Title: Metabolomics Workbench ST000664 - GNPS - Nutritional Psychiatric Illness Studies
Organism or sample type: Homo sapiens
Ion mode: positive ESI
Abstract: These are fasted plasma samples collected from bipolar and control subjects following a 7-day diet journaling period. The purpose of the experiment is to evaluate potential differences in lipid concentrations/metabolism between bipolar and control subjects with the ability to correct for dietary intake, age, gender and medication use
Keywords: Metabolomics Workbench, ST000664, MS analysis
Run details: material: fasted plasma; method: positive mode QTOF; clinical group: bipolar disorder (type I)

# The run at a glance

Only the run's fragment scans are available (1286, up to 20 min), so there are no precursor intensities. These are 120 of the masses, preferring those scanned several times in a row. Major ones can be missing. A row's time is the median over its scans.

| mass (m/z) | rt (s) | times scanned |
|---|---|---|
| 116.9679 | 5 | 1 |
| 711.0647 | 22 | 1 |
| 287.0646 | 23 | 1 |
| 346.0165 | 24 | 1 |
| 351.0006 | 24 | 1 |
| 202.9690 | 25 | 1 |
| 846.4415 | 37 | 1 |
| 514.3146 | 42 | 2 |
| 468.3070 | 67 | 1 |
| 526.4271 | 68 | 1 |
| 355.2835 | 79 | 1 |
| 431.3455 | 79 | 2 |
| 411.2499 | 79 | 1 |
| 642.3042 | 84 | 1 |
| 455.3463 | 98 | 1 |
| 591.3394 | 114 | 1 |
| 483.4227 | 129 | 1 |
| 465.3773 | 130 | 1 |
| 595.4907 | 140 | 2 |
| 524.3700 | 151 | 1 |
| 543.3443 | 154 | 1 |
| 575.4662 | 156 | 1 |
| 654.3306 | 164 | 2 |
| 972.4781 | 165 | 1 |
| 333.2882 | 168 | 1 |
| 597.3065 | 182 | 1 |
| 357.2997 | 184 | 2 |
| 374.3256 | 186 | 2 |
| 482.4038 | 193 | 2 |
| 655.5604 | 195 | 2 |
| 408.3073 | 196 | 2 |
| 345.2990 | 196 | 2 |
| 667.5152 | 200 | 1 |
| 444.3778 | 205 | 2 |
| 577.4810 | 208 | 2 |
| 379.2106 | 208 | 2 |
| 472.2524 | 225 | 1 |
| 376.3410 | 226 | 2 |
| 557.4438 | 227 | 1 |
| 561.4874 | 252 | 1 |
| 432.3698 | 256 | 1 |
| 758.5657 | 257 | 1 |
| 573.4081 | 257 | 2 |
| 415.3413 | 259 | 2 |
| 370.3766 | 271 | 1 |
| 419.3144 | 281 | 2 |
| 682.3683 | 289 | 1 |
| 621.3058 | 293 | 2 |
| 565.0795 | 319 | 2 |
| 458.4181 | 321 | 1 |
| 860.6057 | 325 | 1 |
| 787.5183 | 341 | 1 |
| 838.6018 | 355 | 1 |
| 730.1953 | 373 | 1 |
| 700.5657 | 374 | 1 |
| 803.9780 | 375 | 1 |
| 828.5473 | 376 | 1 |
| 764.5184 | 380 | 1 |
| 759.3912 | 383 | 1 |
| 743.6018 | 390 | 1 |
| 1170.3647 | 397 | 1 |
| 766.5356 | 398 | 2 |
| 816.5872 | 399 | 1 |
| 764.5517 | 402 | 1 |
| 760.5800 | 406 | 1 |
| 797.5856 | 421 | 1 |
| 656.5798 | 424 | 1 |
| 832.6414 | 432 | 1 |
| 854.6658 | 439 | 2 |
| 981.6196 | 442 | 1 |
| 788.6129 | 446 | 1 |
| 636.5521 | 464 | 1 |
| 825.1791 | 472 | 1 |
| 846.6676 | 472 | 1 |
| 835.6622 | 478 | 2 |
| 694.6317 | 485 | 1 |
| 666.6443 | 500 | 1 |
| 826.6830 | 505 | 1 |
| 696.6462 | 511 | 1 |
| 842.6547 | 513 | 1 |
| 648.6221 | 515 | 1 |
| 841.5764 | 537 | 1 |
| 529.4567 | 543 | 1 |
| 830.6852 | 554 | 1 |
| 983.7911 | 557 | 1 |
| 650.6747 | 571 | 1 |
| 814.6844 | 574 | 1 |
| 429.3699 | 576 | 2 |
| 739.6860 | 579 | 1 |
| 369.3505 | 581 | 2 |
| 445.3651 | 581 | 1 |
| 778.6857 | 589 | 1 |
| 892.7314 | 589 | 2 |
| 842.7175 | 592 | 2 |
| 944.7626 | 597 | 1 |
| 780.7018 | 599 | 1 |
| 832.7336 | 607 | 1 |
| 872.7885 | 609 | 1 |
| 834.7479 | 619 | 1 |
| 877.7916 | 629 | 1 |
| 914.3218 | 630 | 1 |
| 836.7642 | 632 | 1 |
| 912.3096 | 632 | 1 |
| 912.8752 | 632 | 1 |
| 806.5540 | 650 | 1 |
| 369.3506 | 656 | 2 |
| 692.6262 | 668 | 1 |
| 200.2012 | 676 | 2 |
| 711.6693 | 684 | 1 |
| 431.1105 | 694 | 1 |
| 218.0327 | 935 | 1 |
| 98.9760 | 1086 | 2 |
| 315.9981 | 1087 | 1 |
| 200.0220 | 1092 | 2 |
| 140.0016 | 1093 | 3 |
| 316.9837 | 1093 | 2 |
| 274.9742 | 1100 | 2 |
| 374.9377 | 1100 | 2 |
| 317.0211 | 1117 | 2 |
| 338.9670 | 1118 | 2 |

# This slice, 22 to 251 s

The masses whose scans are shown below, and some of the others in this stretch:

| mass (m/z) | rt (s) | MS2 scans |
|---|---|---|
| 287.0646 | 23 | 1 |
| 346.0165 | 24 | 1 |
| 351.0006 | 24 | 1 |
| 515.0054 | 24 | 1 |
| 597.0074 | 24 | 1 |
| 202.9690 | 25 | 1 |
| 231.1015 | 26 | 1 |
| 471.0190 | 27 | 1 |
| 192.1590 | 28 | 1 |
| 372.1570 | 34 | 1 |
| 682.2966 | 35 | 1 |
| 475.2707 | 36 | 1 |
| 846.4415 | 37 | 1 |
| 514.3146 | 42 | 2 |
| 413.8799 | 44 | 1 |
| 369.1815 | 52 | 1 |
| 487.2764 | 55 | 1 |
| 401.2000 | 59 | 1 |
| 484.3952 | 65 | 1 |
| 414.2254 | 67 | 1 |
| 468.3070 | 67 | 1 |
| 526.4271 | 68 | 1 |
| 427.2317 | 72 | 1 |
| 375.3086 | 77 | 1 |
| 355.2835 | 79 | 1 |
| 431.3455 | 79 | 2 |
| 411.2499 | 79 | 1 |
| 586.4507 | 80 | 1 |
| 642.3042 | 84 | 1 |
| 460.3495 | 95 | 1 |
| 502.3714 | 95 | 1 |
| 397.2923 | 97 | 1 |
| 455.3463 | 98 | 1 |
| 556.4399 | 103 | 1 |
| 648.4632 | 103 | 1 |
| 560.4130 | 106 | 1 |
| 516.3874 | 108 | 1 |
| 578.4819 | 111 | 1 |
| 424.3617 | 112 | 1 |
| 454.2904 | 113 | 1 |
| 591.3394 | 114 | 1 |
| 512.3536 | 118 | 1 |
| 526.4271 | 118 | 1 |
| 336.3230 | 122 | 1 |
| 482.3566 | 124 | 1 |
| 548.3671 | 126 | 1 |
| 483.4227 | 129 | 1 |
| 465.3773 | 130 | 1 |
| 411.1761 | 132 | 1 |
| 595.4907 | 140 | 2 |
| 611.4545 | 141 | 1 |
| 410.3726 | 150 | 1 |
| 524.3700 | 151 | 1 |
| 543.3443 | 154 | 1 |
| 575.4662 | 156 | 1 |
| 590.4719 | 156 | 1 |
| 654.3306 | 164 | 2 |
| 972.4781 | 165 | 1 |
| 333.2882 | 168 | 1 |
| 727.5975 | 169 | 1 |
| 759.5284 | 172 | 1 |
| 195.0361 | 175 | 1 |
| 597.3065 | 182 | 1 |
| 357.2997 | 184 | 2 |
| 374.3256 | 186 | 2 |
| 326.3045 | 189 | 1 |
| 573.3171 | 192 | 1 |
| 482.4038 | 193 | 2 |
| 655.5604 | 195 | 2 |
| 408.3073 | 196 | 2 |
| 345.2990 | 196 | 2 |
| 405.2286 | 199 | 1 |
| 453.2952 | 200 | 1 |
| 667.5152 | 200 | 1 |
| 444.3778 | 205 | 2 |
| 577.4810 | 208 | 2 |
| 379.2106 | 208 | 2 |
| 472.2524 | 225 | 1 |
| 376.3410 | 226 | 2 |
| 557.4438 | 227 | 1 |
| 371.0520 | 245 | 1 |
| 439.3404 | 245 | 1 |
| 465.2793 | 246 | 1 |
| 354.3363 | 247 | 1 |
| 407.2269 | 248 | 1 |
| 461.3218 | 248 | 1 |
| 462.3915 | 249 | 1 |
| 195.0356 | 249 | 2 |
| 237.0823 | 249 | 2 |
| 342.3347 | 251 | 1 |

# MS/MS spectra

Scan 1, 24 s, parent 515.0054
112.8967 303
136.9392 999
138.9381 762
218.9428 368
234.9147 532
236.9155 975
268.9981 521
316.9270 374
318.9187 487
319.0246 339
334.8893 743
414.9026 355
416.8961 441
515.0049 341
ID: Reads as inorganic or metal-containing ion. Estimated probability 0.80.

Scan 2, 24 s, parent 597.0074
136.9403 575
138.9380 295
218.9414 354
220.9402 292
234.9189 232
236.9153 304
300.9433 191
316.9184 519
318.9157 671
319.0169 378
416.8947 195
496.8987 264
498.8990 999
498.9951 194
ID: Reads as inorganic or metal-containing ion. Estimated probability 0.80.

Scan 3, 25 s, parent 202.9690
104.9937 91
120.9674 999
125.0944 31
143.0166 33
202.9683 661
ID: Likely salt cluster ion: C4H6O4Na2K+. Estimated probability 0.97.

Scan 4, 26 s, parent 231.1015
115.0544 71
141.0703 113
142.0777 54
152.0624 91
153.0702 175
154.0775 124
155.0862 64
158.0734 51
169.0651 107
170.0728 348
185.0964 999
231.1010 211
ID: Ion C14H15O3+, likely [M+H]+ of C14H14O3; structure open. Estimated probability 0.98. Likely class: Naphthalenes.
Peaks:
  m/z 231.1010 C14H15O3+ (precursor)
  m/z 185.0964 C13H13O+ (CH2O2 lost)
  m/z 169.0651 C12H9O+ (C2H6O2 lost)
  m/z 155.0862 C12H11+ (C2H4O3 lost)
  m/z 153.0702 C12H9+ (C2H6O3 lost)
  m/z 141.0703 C11H9+ (C3H6O3 lost)
  m/z 115.0544 C9H7+

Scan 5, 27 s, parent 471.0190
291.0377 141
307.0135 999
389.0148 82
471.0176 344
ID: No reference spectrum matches. Tentative formulas, best first: C18H15O13S+ 0.43.

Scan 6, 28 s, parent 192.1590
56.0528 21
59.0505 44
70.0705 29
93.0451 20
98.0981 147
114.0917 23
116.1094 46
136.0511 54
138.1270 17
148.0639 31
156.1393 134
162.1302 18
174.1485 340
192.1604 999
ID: Neutral formula C9H21NO3 ([M+H]+); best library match Triisopropanolamine, SMILES CC(O)CN(CC(C)O)CC(C)O.
Peaks:
  m/z 192.1604 C9H22NO3+ (precursor)
  m/z 174.1485 C9H20NO2+ (H2O lost)
  m/z 156.1393 C9H18NO+ (2 H2O lost)
  m/z 138.1270 C9H16N+ (3 H2O lost)
  m/z 114.0917 C6H12NO+
  m/z 59.0505 C3H7O+

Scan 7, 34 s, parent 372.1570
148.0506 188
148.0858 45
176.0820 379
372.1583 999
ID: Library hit: Trazodone; C19H22ClN5O; [M+H]+; O=c1n(CCCN2CCN(c3cccc(Cl)c3)CC2)nc2ccccn12.
Peaks:
  m/z 372.1583 C19H23ClN5O+ (precursor)
  m/z 176.0820 C9H10N3O+ (piece *CCCn1nc2ccccn2c1=O)
  m/z 148.0506 C7H6N3O+ (piece *Cn1nc2ccccn2c1=O)

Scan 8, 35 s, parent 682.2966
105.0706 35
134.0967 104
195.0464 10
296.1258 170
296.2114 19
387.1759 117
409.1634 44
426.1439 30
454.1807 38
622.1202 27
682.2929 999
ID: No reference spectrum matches. No confident formula. Fragments with one fitting formula: 134.0967 C9H12N+, 105.0706 C8H9+.

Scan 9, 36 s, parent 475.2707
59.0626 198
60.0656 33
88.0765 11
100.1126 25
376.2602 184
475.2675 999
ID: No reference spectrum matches. No confident formula. Fragments with one fitting formula: 100.1126 C6H14N+, 88.0765 C4H10NO+.

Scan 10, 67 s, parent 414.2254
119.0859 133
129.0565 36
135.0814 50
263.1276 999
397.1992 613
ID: Ion C24H32NO5+, likely [M+NH4]+ of C24H28O5; structure open. Estimated probability 0.97.
Peaks:
  m/z 397.1992 C24H29O5+ (NH3 lost)
  m/z 263.1276 C15H19O4+
  m/z 135.0814 C9H11O+
  m/z 119.0859 C9H11+

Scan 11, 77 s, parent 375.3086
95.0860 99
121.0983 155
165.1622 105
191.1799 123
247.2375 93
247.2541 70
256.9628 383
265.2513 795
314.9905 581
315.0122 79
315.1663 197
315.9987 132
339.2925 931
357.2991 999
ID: Composition C21H43O5+; not identified further. Another ion of the same compound would help confirm this. Estimated probability 0.90.
Peaks:
  m/z 357.2991 C21H41O4+ (H2O lost)
  m/z 339.2925 C21H39O3+ (2 H2O lost)
  m/z 265.2513 C18H33O+
  m/z 191.1799 C14H23+
  m/z 95.0860 C7H11+

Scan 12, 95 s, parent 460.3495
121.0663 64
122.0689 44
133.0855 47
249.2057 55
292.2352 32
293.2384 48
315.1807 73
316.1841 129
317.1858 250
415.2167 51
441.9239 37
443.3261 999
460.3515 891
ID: Composition C27H46N3O3+; not identified further. Estimated probability 0.93.
Peaks:
  m/z 460.3515 C27H46N3O3+ (precursor)
  m/z 443.3261 C27H43N2O3+ (NH3 lost)
  m/z 317.1858 C18H25N2O3+
  m/z 121.0663 C8H9O+

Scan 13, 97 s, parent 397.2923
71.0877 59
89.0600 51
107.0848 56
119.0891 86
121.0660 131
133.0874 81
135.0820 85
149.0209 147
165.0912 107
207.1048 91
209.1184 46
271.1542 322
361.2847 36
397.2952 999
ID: Ion C23H41O5+, likely [M+H]+ of C23H40O5; structure open. Estimated probability 0.97.
Peaks:
  m/z 397.2952 C23H41O5+ (precursor)
  m/z 271.1542 C14H23O5+
  m/z 209.1184 C12H17O3+
  m/z 165.0912 C10H13O2+
  m/z 135.0820 C9H11O+
  m/z 121.0660 C8H9O+
  m/z 107.0848 C8H11+

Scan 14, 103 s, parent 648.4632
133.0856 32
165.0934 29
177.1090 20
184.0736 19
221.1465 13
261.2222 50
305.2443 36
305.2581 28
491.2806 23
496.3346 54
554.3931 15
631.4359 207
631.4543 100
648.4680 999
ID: Composition C34H66NO10+; not identified further. This scan alone may not settle the call.

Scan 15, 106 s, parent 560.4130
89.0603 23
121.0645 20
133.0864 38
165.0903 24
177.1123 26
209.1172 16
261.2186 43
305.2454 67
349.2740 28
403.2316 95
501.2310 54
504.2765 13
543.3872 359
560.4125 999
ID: Ion C30H58NO8+, likely [M+NH4]+ of C30H54O8; structure open. Estimated probability 0.95.
Peaks:
  m/z 560.4125 C30H58NO8+ (precursor)
  m/z 543.3872 C30H55O8+ (NH3 lost)
  m/z 403.2316 C20H35O8+
  m/z 209.1172 C12H17O3+
  m/z 165.0903 C10H13O2+
  m/z 121.0645 C8H9O+
Candidates for C30H54O8 [M+NH4]+, with the chance of each:
  0.11 CCCCCCCCCCc1ccc(OCCOCCOCCOCCOCCOCCOCCO)cc1 (in silico)
  0.04 CCCCCCCC(C)(C)c1ccc(OCCOCCOCCOCCOCCOCCOCCO)cc1 (in silico)
  0.85 other

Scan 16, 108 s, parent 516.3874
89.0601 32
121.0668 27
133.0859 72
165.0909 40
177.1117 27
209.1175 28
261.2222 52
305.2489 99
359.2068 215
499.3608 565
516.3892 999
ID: Ion C28H54NO7+, likely [M+NH4]+ of C28H50O7; structure open. Estimated probability 0.95. Likely class: Benzene and substituted derivatives.
Peaks:
  m/z 516.3892 C28H54NO7+ (precursor)
  m/z 499.3608 C28H51O7+ (NH3 lost)
  m/z 359.2068 C18H31O7+
  m/z 261.2222 C18H29O+
  m/z 209.1175 C12H17O3+
  m/z 165.0909 C10H13O2+
Candidates for C28H50O7 [M+NH4]+, with the chance of each:
  0.08 CCCCCCCCCCc1ccc(OCCOCCOCCOCCOCCOCCO)cc1
  0.03 CCCCCCCC(C)(C)c1ccc(OCCOCCOCCOCCOCCOCCO)cc1 (in silico)
  0.89 other

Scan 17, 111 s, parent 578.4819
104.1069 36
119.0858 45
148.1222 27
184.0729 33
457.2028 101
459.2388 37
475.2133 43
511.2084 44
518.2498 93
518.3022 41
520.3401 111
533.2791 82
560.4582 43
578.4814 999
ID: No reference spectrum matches. No confident formula. Fragments with one fitting formula: 119.0858 C9H11+, 104.1069 C5H14NO+. Often a marker: 104.1069 (choline); isomers are possible.

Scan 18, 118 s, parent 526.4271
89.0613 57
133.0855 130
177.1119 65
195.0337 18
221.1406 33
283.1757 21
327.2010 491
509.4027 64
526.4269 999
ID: Precursor ion composition C34H56NO3+; no structure assigned.
Peaks:
  m/z 526.4269 C34H56NO3+ (precursor)
  m/z 509.4027 C34H53O3+ (NH3 lost)

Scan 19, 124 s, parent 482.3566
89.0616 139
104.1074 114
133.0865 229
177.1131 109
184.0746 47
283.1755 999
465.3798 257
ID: Tentative composition C24H53NO6P+.

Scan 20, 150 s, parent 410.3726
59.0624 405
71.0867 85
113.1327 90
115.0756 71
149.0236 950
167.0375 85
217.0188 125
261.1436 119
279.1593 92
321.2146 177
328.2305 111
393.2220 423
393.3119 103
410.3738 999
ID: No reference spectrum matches. No confident formula. Fragments with one fitting formula: 113.1327 C8H17+, 71.0867 C5H11+.

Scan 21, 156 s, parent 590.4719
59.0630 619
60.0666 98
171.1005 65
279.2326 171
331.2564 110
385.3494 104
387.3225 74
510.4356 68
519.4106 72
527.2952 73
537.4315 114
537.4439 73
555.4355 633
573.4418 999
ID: Tentative composition C36H64NO5+. This scan alone may not settle the call.

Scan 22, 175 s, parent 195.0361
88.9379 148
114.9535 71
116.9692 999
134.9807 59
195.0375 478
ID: Reads as inorganic or metal-containing ion. Estimated probability 0.80.

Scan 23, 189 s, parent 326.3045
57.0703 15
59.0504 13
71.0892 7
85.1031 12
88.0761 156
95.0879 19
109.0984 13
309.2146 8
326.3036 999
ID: Composition C20H40NO2+; not identified further. Estimated probability 1.00.
Peaks:
  m/z 326.3036 C20H40NO2+ (precursor)
  m/z 88.0761 C4H10NO+
  m/z 59.0504 C3H7O+
  m/z 57.0703 C4H9+

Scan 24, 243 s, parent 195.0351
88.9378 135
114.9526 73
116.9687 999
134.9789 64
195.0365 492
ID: Reads as inorganic or metal-containing ion. Estimated probability 0.80.

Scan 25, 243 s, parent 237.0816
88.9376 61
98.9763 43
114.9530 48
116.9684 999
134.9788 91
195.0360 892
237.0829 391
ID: Reads as inorganic or metal-containing ion. Estimated probability 0.93.

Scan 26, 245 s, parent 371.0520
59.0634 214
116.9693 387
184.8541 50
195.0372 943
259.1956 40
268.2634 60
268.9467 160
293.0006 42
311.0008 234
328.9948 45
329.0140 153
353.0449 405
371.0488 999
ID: Reads as metal adduct ion. This scan alone may not settle the call. Estimated probability 0.75.

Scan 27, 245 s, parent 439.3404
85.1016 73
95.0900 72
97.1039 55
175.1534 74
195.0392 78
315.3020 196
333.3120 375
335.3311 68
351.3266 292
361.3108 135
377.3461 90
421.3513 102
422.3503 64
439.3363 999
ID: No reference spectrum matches. No confident formula. Fragments with one fitting formula: 85.1016 C6H13+.

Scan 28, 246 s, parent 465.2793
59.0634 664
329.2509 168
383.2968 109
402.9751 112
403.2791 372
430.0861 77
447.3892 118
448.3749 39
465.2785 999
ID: Tentative composition C22H45N2O4S2+. Another ion of the same compound would help confirm this.

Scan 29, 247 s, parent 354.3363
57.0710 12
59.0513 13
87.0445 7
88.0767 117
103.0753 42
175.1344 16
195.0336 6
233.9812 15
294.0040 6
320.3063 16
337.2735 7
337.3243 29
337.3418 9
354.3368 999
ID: Composition C22H44NO2+; not identified further. This scan alone may not settle the call. Estimated probability 0.92.
Peaks:
  m/z 354.3368 C22H44NO2+ (precursor)
  m/z 103.0753 C5H11O2+
  m/z 88.0767 C4H10NO+
  m/z 87.0445 C4H7O2+
  m/z 57.0710 C4H9+
Candidates for C22H43NO2 [M+H]+, with the chance of each:
  0.14 1-morpholin-4-yloctadecan-1-one, CCCCCCCCCCCCCCCCCC(=O)N1CCOCC1
  0.86 other

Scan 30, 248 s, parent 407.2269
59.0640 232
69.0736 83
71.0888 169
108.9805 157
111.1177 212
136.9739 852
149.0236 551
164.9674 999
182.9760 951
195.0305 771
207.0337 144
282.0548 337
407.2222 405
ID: Ion C20H39O4S2+, likely [M+H]+ of C20H38O4S2; structure open. This scan alone may not settle the call. Estimated probability 0.83.
Peaks:
  m/z 195.0305 C10H11S2+
  m/z 164.9674 C4H5O3S2+
  m/z 136.9739 C3H5O2S2+
  m/z 111.1177 C8H15+
Candidates for C20H38O4S2 [M+H]+, with the chance of each:
  0.13 CCCCC(CC)COC(=O)CSSCC(=O)OCC(CC)CCCC
  0.03 CC(C)CCC(C)COC(=O)CSSCC(=O)OCC(C)CCC(C)C
  0.03 CCCCCCCCCCCCCCCCOC(=O)CSSCC(=O)O (in silico)
  0.03 CCCCC(CCC)OC(=O)CSSCC(=O)OC(CCC)CCCC
  0.78 other

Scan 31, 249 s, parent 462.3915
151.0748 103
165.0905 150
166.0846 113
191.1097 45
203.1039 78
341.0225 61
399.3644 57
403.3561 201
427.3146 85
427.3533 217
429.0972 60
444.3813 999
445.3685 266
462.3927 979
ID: Composition C29H52NO3+; not identified further. This scan alone may not settle the call. Estimated probability 0.94.
Peaks:
  m/z 462.3927 C29H52NO3+ (precursor)
  m/z 445.3685 C29H49O3+ (NH3 lost)
  m/z 444.3813 C29H50NO2+ (H2O lost)
  m/z 403.3561 C27H47O2+ (C2H5NO lost)
  m/z 399.3644 C28H47O+ (CH5NO2 lost)
  m/z 165.0905 C10H13O2+
  m/z 151.0748 C9H11O2+

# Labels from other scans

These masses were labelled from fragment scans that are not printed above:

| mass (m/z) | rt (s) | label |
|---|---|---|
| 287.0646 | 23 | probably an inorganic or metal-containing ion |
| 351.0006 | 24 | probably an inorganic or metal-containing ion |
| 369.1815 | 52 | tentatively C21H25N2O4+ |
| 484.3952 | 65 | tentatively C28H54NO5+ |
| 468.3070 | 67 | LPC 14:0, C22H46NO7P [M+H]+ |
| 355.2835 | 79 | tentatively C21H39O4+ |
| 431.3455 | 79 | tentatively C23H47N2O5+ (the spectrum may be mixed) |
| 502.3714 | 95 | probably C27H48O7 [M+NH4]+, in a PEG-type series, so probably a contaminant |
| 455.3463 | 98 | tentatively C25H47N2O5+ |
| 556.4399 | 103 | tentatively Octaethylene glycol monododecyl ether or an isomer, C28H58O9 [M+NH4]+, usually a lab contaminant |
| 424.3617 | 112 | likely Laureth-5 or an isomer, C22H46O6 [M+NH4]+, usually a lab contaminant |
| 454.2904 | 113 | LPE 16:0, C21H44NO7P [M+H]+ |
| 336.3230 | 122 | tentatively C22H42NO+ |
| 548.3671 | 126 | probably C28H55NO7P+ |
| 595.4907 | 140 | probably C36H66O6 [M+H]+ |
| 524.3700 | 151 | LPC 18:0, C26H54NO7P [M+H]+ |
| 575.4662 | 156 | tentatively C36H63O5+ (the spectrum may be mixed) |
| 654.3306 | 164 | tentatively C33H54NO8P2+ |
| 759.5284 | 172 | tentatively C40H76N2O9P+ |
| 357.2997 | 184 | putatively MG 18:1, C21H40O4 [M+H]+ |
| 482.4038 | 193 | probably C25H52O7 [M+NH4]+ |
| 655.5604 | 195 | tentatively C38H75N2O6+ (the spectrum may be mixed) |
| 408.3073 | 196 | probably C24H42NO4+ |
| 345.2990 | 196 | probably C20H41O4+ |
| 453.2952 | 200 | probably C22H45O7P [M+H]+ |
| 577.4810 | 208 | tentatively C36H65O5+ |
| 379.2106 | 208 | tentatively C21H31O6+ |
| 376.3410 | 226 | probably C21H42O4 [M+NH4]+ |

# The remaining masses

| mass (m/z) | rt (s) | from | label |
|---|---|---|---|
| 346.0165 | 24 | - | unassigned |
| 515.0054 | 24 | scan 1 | probably an inorganic or metal-containing ion |
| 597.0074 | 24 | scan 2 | probably an inorganic or metal-containing ion |
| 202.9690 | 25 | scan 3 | probably a salt cluster ion |
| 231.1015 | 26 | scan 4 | probably C14H14O3 [M+H]+ |
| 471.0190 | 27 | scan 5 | unassigned |
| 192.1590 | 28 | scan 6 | putatively Triisopropanolamine, C9H21NO3 [M+H]+, usually a lab contaminant |
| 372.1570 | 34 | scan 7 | putatively Trazodone, C19H22ClN5O [M+H]+ |
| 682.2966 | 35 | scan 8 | unassigned |
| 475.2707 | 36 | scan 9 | unassigned |
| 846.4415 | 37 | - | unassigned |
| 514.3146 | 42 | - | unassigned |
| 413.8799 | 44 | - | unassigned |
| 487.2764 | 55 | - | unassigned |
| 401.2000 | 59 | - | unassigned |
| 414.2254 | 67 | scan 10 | probably C24H28O5 [M+NH4]+ |
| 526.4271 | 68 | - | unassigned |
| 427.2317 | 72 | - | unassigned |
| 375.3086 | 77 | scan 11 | probably C21H43O5+ |
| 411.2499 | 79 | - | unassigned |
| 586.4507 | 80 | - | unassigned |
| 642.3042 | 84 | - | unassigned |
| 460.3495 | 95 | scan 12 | C27H46N3O3+ |
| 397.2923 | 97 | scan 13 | probably C23H40O5 [M+H]+ |
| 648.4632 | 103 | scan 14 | probably C34H66NO10+ |
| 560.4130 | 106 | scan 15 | probably C30H54O8 [M+NH4]+ |
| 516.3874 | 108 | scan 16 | probably C28H50O7 [M+NH4]+ |
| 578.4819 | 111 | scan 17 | unassigned |
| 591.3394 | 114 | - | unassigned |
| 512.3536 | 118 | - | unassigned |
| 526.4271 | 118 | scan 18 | C34H56NO3+ |
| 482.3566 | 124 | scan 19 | tentatively C24H53NO6P+ |
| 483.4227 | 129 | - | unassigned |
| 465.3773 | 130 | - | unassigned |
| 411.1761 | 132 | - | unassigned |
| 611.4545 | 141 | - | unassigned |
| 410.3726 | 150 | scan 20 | unassigned |
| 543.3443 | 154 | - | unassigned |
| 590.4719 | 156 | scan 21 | tentatively C36H64NO5+ |
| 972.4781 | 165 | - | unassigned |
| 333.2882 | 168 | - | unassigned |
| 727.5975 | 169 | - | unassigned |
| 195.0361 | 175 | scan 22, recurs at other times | probably an inorganic or metal-containing ion (perhaps background, or a peak's tail) |
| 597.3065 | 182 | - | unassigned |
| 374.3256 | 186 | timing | probably [M+NH4]+ of the molecule that gives 357.2997 (putatively MG 18:1) |
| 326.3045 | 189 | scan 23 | C20H40NO2+ |
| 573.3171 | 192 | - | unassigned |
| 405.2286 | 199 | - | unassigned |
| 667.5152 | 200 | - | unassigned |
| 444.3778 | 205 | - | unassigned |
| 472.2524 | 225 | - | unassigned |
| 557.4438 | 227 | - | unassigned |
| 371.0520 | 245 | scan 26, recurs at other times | probably a metal adduct ion (perhaps background, or a peak's tail) |
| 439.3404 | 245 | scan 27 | unassigned |
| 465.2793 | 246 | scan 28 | tentatively C22H45N2O4S2+ |
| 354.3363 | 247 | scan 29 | probably C22H44NO2+ |
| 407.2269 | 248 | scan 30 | probably C20H38O4S2 [M+H]+ |
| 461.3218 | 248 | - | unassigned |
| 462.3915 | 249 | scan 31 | probably C29H52NO3+ |
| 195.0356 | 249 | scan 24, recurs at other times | probably an inorganic or metal-containing ion (perhaps background, or a peak's tail) |
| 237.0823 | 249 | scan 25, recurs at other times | probably an inorganic or metal-containing ion (perhaps background, or a peak's tail) |
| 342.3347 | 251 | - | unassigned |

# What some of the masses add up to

- At 184 s, 2 masses probably come from one molecule, putatively MG 18:1 (C21H40O4): 357.2997 [M+H]+ and 374.3256 [M+NH4]+.